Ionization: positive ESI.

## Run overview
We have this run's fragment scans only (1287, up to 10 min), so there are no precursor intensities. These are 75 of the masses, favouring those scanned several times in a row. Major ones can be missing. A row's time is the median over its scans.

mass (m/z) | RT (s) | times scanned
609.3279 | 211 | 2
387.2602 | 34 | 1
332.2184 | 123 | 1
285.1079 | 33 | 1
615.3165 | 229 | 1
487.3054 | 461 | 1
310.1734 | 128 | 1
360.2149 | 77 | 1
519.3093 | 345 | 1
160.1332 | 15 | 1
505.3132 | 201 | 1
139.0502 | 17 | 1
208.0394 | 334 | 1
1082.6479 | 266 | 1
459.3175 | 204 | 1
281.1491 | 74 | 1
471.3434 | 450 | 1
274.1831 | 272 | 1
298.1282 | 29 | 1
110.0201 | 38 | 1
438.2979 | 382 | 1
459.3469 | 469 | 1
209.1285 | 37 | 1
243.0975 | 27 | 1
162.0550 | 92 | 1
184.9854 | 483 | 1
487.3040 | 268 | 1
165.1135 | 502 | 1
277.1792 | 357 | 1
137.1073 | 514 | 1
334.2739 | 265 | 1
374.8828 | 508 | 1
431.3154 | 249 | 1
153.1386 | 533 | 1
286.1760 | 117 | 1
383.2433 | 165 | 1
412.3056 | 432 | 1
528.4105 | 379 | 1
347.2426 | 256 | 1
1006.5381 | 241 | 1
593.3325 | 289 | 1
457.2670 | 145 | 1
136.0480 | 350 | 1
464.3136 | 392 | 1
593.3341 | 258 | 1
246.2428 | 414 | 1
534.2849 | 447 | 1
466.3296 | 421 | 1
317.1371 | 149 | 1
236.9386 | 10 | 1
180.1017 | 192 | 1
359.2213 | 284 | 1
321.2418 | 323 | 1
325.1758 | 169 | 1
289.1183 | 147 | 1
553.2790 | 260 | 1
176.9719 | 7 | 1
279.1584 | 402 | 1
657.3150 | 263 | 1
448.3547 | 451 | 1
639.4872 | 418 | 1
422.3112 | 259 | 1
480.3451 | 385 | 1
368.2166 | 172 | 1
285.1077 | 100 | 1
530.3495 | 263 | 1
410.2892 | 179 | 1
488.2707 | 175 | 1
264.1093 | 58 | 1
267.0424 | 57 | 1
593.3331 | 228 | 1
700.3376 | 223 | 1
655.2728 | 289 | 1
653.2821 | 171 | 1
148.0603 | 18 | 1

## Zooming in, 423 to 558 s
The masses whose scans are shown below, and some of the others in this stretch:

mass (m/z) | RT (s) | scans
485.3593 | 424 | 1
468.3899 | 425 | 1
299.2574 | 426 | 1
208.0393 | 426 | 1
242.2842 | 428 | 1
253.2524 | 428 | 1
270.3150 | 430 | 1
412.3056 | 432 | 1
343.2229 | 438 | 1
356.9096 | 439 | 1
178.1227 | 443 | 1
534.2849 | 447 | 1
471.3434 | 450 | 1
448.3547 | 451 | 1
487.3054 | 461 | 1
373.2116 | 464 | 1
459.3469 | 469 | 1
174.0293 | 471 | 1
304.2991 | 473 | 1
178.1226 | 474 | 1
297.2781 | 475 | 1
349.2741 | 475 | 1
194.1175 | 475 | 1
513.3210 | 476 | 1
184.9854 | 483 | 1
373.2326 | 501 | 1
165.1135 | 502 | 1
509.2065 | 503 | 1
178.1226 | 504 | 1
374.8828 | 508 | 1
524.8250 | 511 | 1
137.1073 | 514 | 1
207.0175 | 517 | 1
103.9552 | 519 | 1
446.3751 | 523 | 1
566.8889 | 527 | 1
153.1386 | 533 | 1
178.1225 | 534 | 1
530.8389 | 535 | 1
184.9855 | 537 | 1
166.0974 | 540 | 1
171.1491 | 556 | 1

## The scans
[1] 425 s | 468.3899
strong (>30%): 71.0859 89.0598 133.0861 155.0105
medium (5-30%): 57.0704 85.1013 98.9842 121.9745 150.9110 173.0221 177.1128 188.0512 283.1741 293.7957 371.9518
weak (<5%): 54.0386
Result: C24H54NO7+; most likely C24H50O7 as [M+NH4]+. No structure assigned. (p = 0.93).
Ranked candidates for C24H50O7 [M+NH4]+: Hexaethylene glycol monododecyl ether, CCCCCCCCCCCCOCCOCCOCCOCCOCCOCCO: 0.50; other: 0.50
Peak formulas, by exact mass: m/z 57.0704 C4H9+; m/z 71.0859 C5H11+; m/z 85.1013 C6H13+; m/z 283.1741 C12H27O7+

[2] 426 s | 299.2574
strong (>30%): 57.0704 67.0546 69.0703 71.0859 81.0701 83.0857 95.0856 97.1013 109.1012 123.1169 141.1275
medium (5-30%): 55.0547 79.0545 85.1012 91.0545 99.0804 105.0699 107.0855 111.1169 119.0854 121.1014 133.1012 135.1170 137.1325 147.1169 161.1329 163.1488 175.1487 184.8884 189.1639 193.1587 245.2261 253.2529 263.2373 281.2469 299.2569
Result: Ion formula C18H35O3+; adduct and structure open. (p = 1.00). Class: Fatty Acyls.
Peak formulas, by exact mass: m/z 55.0547 C4H7+; m/z 57.0704 C4H9+; m/z 67.0546 C5H7+; m/z 69.0703 C5H9+; m/z 71.0859 C5H11+; m/z 79.0545 C6H7+; m/z 81.0701 C6H9+; m/z 83.0857 C6H11+; m/z 85.1012 C6H13+; m/z 91.0545 C7H7+; m/z 95.0856 C7H11+; m/z 97.1013 C7H13+; m/z 99.0804 C6H11O+; m/z 105.0699 C8H9+; m/z 107.0855 C8H11+; m/z 109.1012 C8H13+; m/z 111.1169 C8H15+; m/z 119.0854 C9H11+; m/z 121.1014 C9H13+; m/z 123.1169 C9H15+; m/z 133.1012 C10H13+; m/z 135.1170 C10H15+; m/z 137.1325 C10H17+; m/z 141.1275 C9H17O+; m/z 147.1169 C11H15+; m/z 161.1329 C12H17+; m/z 163.1488 C12H19+; m/z 245.2261 C18H29+ loss of 3 H2O; m/z 253.2529 C17H33O+ loss of CH2O2; m/z 263.2373 C18H31O+ loss of 2 H2O; m/z 281.2469 C18H33O2+ loss of H2O; m/z 299.2569 precursor

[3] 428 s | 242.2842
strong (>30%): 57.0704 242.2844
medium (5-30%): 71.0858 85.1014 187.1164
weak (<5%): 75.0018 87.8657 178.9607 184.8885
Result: Ion formula C16H36N+; adduct and structure open. (p = 1.00). Class: Organonitrogen compounds.
Peak formulas, by exact mass: m/z 57.0704 C4H9+; m/z 71.0858 C5H11+; m/z 85.1014 C6H13+; m/z 242.2844 precursor

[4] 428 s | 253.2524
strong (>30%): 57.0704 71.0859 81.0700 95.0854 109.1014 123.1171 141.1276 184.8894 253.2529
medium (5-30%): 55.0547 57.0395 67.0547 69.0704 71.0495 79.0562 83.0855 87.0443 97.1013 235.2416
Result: Ion formula C17H33O+; adduct and structure open. (p = 1.00). Class: Fatty Acyls.
Peak formulas, by exact mass: m/z 55.0547 C4H7+; m/z 57.0704 C4H9+; m/z 67.0547 C5H7+; m/z 69.0704 C5H9+; m/z 71.0495 C4H7O+; m/z 71.0859 C5H11+; m/z 81.0700 C6H9+; m/z 83.0855 C6H11+; m/z 95.0854 C7H11+; m/z 97.1013 C7H13+; m/z 109.1014 C8H13+; m/z 123.1171 C9H15+; m/z 141.1276 C9H17O+; m/z 235.2416 C17H31+ loss of H2O; m/z 253.2529 precursor

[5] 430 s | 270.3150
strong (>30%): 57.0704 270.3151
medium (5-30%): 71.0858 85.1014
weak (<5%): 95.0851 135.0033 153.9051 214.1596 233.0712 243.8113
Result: Ion formula C18H40N+; adduct and structure open. (p = 1.00). Class: Organonitrogen compounds.
Peak formulas, by exact mass: m/z 57.0704 C4H9+; m/z 71.0858 C5H11+; m/z 85.1014 C6H13+; m/z 270.3151 precursor

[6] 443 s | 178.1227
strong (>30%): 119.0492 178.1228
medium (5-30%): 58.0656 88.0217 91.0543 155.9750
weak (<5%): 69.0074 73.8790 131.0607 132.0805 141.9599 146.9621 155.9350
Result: Ion formula C11H16NO+; adduct and structure open. (p = 1.00).
Ranked candidates for C11H16NO [M]+: (3-formylphenyl)methyl-trimethylazanium, C[N+](C)(C)Cc1cccc(C=O)c1: 0.34; (2-formylphenyl)methyl-trimethylazanium, C[N+](C)(C)Cc1ccccc1C=O: 0.27; trimethyl(phenacyl)azanium, C[N+](C)(C)CC(=O)c1ccccc1: 0.16; (4-formylphenyl)methyl-trimethylazanium, C[N+](C)(C)Cc1ccc(C=O)cc1: 0.04; other: 0.19
Peak formulas, by exact mass: m/z 58.0656 C3H8N+; m/z 91.0543 C7H7+ loss of C4H9NO; m/z 119.0492 C8H7O+ loss of C3H9N; m/z 132.0805 C9H10N+ loss of C2H6O; m/z 178.1228 precursor

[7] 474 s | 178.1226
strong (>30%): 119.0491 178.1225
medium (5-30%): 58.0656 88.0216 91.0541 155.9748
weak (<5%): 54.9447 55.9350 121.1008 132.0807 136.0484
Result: Ion formula C11H16NO+; adduct and structure open. (p = 1.00).
Ranked candidates for C11H16NO [M]+: (3-formylphenyl)methyl-trimethylazanium, C[N+](C)(C)Cc1cccc(C=O)c1: 0.34; (2-formylphenyl)methyl-trimethylazanium, C[N+](C)(C)Cc1ccccc1C=O: 0.27; trimethyl(phenacyl)azanium, C[N+](C)(C)CC(=O)c1ccccc1: 0.16; (4-formylphenyl)methyl-trimethylazanium, C[N+](C)(C)Cc1ccc(C=O)cc1: 0.04; other: 0.19
Peak formulas, by exact mass: m/z 58.0656 C3H8N+; m/z 91.0541 C7H7+ loss of C4H9NO; m/z 119.0491 C8H7O+ loss of C3H9N; m/z 121.1008 C9H13+ loss of C2H3NO; m/z 132.0807 C9H10N+ loss of C2H6O; m/z 178.1225 precursor

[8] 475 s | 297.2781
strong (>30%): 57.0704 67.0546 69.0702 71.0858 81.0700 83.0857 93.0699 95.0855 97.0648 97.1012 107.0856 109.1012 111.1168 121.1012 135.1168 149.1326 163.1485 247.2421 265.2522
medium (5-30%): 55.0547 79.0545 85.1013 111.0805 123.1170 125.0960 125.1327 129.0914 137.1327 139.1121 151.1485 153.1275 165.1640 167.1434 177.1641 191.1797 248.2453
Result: Tentatively the lipid FA 18:1 methyl ester (C19H36O2, [M+H]+). (p = 0.65).
Peak formulas, by exact mass: m/z 55.0547 C4H7+; m/z 57.0704 C4H9+; m/z 67.0546 C5H7+; m/z 69.0702 C5H9+; m/z 71.0858 C5H11+; m/z 79.0545 C6H7+; m/z 81.0700 C6H9+; m/z 83.0857 C6H11+; m/z 85.1013 C6H13+; m/z 93.0699 C7H9+; m/z 95.0855 C7H11+; m/z 97.0648 C6H9O+; m/z 97.1012 C7H13+; m/z 107.0856 C8H11+; m/z 109.1012 C8H13+; m/z 111.0805 C7H11O+; m/z 111.1168 C8H15+; m/z 121.1012 C9H13+; m/z 123.1170 C9H15+; m/z 125.0960 C8H13O+; m/z 125.1327 C9H17+; m/z 129.0914 C7H13O2+; m/z 135.1168 C10H15+; m/z 137.1327 C10H17+; m/z 139.1121 C9H15O+; m/z 149.1326 C11H17+; m/z 151.1485 C11H19+; m/z 153.1275 C10H17O+; m/z 163.1485 C12H19+; m/z 165.1640 C12H21+; m/z 167.1434 C11H19O+; m/z 247.2421 C18H31+; m/z 265.2522 C18H33O+ loss of CH4O

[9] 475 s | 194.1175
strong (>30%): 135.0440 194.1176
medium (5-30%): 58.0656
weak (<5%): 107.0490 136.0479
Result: [M]+ of C11H16NO2; best candidate, uncertain: (4-carboxyphenyl)methyl-trimethylazanium, C[N+](C)(C)Cc1ccc(C(=O)O)cc1. (p = 0.58).
Ranked candidates for C11H16NO2 [M]+: (4-carboxyphenyl)methyl-trimethylazanium, C[N+](C)(C)Cc1ccc(C(=O)O)cc1: 0.58; (3-carboxyphenyl)methyl-trimethylazanium, C[N+](C)(C)Cc1cccc(C(=O)O)c1: 0.06; other: 0.36
Peak formulas, by exact mass: m/z 58.0656 C3H8N+; m/z 107.0490 C7H7O+ loss of C4H9NO; m/z 135.0440 C8H7O2+ loss of C3H9N; m/z 194.1176 precursor

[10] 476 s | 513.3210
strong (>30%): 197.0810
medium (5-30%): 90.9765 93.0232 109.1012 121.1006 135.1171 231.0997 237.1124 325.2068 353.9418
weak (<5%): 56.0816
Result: C31H45O6+; most likely C31H44O6 as [M+H]+. No structure assigned. This scan alone may not settle the call. (p = 0.72).
Peak formulas, by exact mass: m/z 109.1012 C8H13+; m/z 121.1006 C9H13+; m/z 135.1171 C10H15+; m/z 197.0810 C10H13O4+; m/z 237.1124 C13H17O4+

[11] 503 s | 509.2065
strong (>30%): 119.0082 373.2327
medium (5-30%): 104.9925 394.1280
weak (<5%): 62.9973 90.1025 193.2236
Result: Candidate ion formulas, none certain: C23H33N4O7S+ 0.10.

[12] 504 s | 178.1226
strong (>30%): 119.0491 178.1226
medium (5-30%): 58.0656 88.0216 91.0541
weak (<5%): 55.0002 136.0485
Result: Ion formula C11H16NO+; adduct and structure open. (p = 1.00).
Ranked candidates for C11H16NO [M]+: (3-formylphenyl)methyl-trimethylazanium, C[N+](C)(C)Cc1cccc(C=O)c1: 0.34; (2-formylphenyl)methyl-trimethylazanium, C[N+](C)(C)Cc1ccccc1C=O: 0.27; trimethyl(phenacyl)azanium, C[N+](C)(C)CC(=O)c1ccccc1: 0.16; (4-formylphenyl)methyl-trimethylazanium, C[N+](C)(C)Cc1ccc(C=O)cc1: 0.04; other: 0.19
Peak formulas, by exact mass: m/z 58.0656 C3H8N+; m/z 91.0541 C7H7+ loss of C4H9NO; m/z 119.0491 C8H7O+ loss of C3H9N; m/z 178.1226 precursor

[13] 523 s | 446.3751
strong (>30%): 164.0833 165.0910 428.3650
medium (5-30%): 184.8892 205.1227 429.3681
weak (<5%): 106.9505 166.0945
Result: Neutral losses: H2O to 428.3650. Candidate ion formulas, none certain: C27H48N3O2+ 0.65. If right, neutral C27H47N3O2, [M+H]+. If C27H48N3O2+: fragments: 428.3650 C27H46N3O+, 205.1227 C13H17O2+, 165.0910 C10H13O2+.

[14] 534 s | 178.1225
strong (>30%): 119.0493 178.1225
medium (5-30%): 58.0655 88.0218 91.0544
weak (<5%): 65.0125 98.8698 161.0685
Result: Ion formula C11H16NO+; adduct and structure open. (p = 1.00).
Ranked candidates for C11H16NO [M]+: (3-formylphenyl)methyl-trimethylazanium, C[N+](C)(C)Cc1cccc(C=O)c1: 0.34; (2-formylphenyl)methyl-trimethylazanium, C[N+](C)(C)Cc1ccccc1C=O: 0.27; trimethyl(phenacyl)azanium, C[N+](C)(C)CC(=O)c1ccccc1: 0.16; (4-formylphenyl)methyl-trimethylazanium, C[N+](C)(C)Cc1ccc(C=O)cc1: 0.04; other: 0.19
Peak formulas, by exact mass: m/z 58.0655 C3H8N+; m/z 91.0544 C7H7+ loss of C4H9NO; m/z 119.0493 C8H7O+ loss of C3H9N; m/z 178.1225 precursor

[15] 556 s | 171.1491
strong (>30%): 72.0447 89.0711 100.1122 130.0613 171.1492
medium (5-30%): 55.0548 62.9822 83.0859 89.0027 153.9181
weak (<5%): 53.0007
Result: C9H19N2O+; most likely C9H18N2O as [M+H]+. No structure assigned. (p = 0.95).
Peak formulas, by exact mass: m/z 55.0548 C4H7+; m/z 72.0447 C3H6NO+ loss of C6H13N; m/z 83.0859 C6H11+ loss of C3H8N2O; m/z 89.0711 C3H9N2O+ loss of C6H10; m/z 100.1122 C6H14N+ loss of C3H5NO; m/z 171.1492 precursor

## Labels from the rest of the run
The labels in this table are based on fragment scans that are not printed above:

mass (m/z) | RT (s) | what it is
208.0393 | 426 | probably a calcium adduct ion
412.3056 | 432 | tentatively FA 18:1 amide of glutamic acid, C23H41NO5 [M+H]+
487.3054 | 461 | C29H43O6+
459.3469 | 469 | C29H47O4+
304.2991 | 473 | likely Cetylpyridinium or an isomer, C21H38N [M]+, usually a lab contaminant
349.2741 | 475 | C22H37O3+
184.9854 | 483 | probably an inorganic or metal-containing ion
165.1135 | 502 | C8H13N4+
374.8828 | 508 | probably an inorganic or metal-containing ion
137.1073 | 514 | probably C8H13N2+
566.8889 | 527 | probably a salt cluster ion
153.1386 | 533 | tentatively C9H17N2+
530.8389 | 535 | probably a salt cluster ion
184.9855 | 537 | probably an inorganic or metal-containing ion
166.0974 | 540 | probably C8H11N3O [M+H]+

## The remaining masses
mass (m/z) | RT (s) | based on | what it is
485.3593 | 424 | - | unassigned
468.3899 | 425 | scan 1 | probably C24H50O7 [M+NH4]+
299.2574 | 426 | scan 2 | C18H35O3+
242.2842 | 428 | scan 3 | C16H36N+
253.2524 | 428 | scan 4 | C17H33O+
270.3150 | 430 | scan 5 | C18H40N+
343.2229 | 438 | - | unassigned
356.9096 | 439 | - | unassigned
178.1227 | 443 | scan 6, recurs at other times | C11H16NO+ (perhaps background, or a peak's tail)
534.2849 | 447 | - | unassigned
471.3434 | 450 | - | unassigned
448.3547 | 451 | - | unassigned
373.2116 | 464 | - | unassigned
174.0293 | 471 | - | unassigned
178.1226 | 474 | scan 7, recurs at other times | C11H16NO+ (perhaps background, or a peak's tail)
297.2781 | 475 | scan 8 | tentatively FA 18:1 methyl ester, C19H36O2 [M+H]+
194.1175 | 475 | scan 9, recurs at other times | tentatively (4-carboxyphenyl)methyl-trimethylazanium, C11H16NO2 [M]+, usually a lab contaminant (perhaps background, or a peak's tail)
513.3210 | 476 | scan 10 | probably C31H44O6 [M+H]+
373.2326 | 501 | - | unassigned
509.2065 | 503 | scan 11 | unassigned
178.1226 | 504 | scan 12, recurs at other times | C11H16NO+ (perhaps background, or a peak's tail)
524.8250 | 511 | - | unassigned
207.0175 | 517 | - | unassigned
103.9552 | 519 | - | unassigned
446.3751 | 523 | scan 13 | unassigned
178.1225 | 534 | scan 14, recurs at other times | C11H16NO+ (perhaps background, or a peak's tail)
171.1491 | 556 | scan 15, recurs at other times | probably C9H18N2O [M+H]+ (perhaps background, or a peak's tail)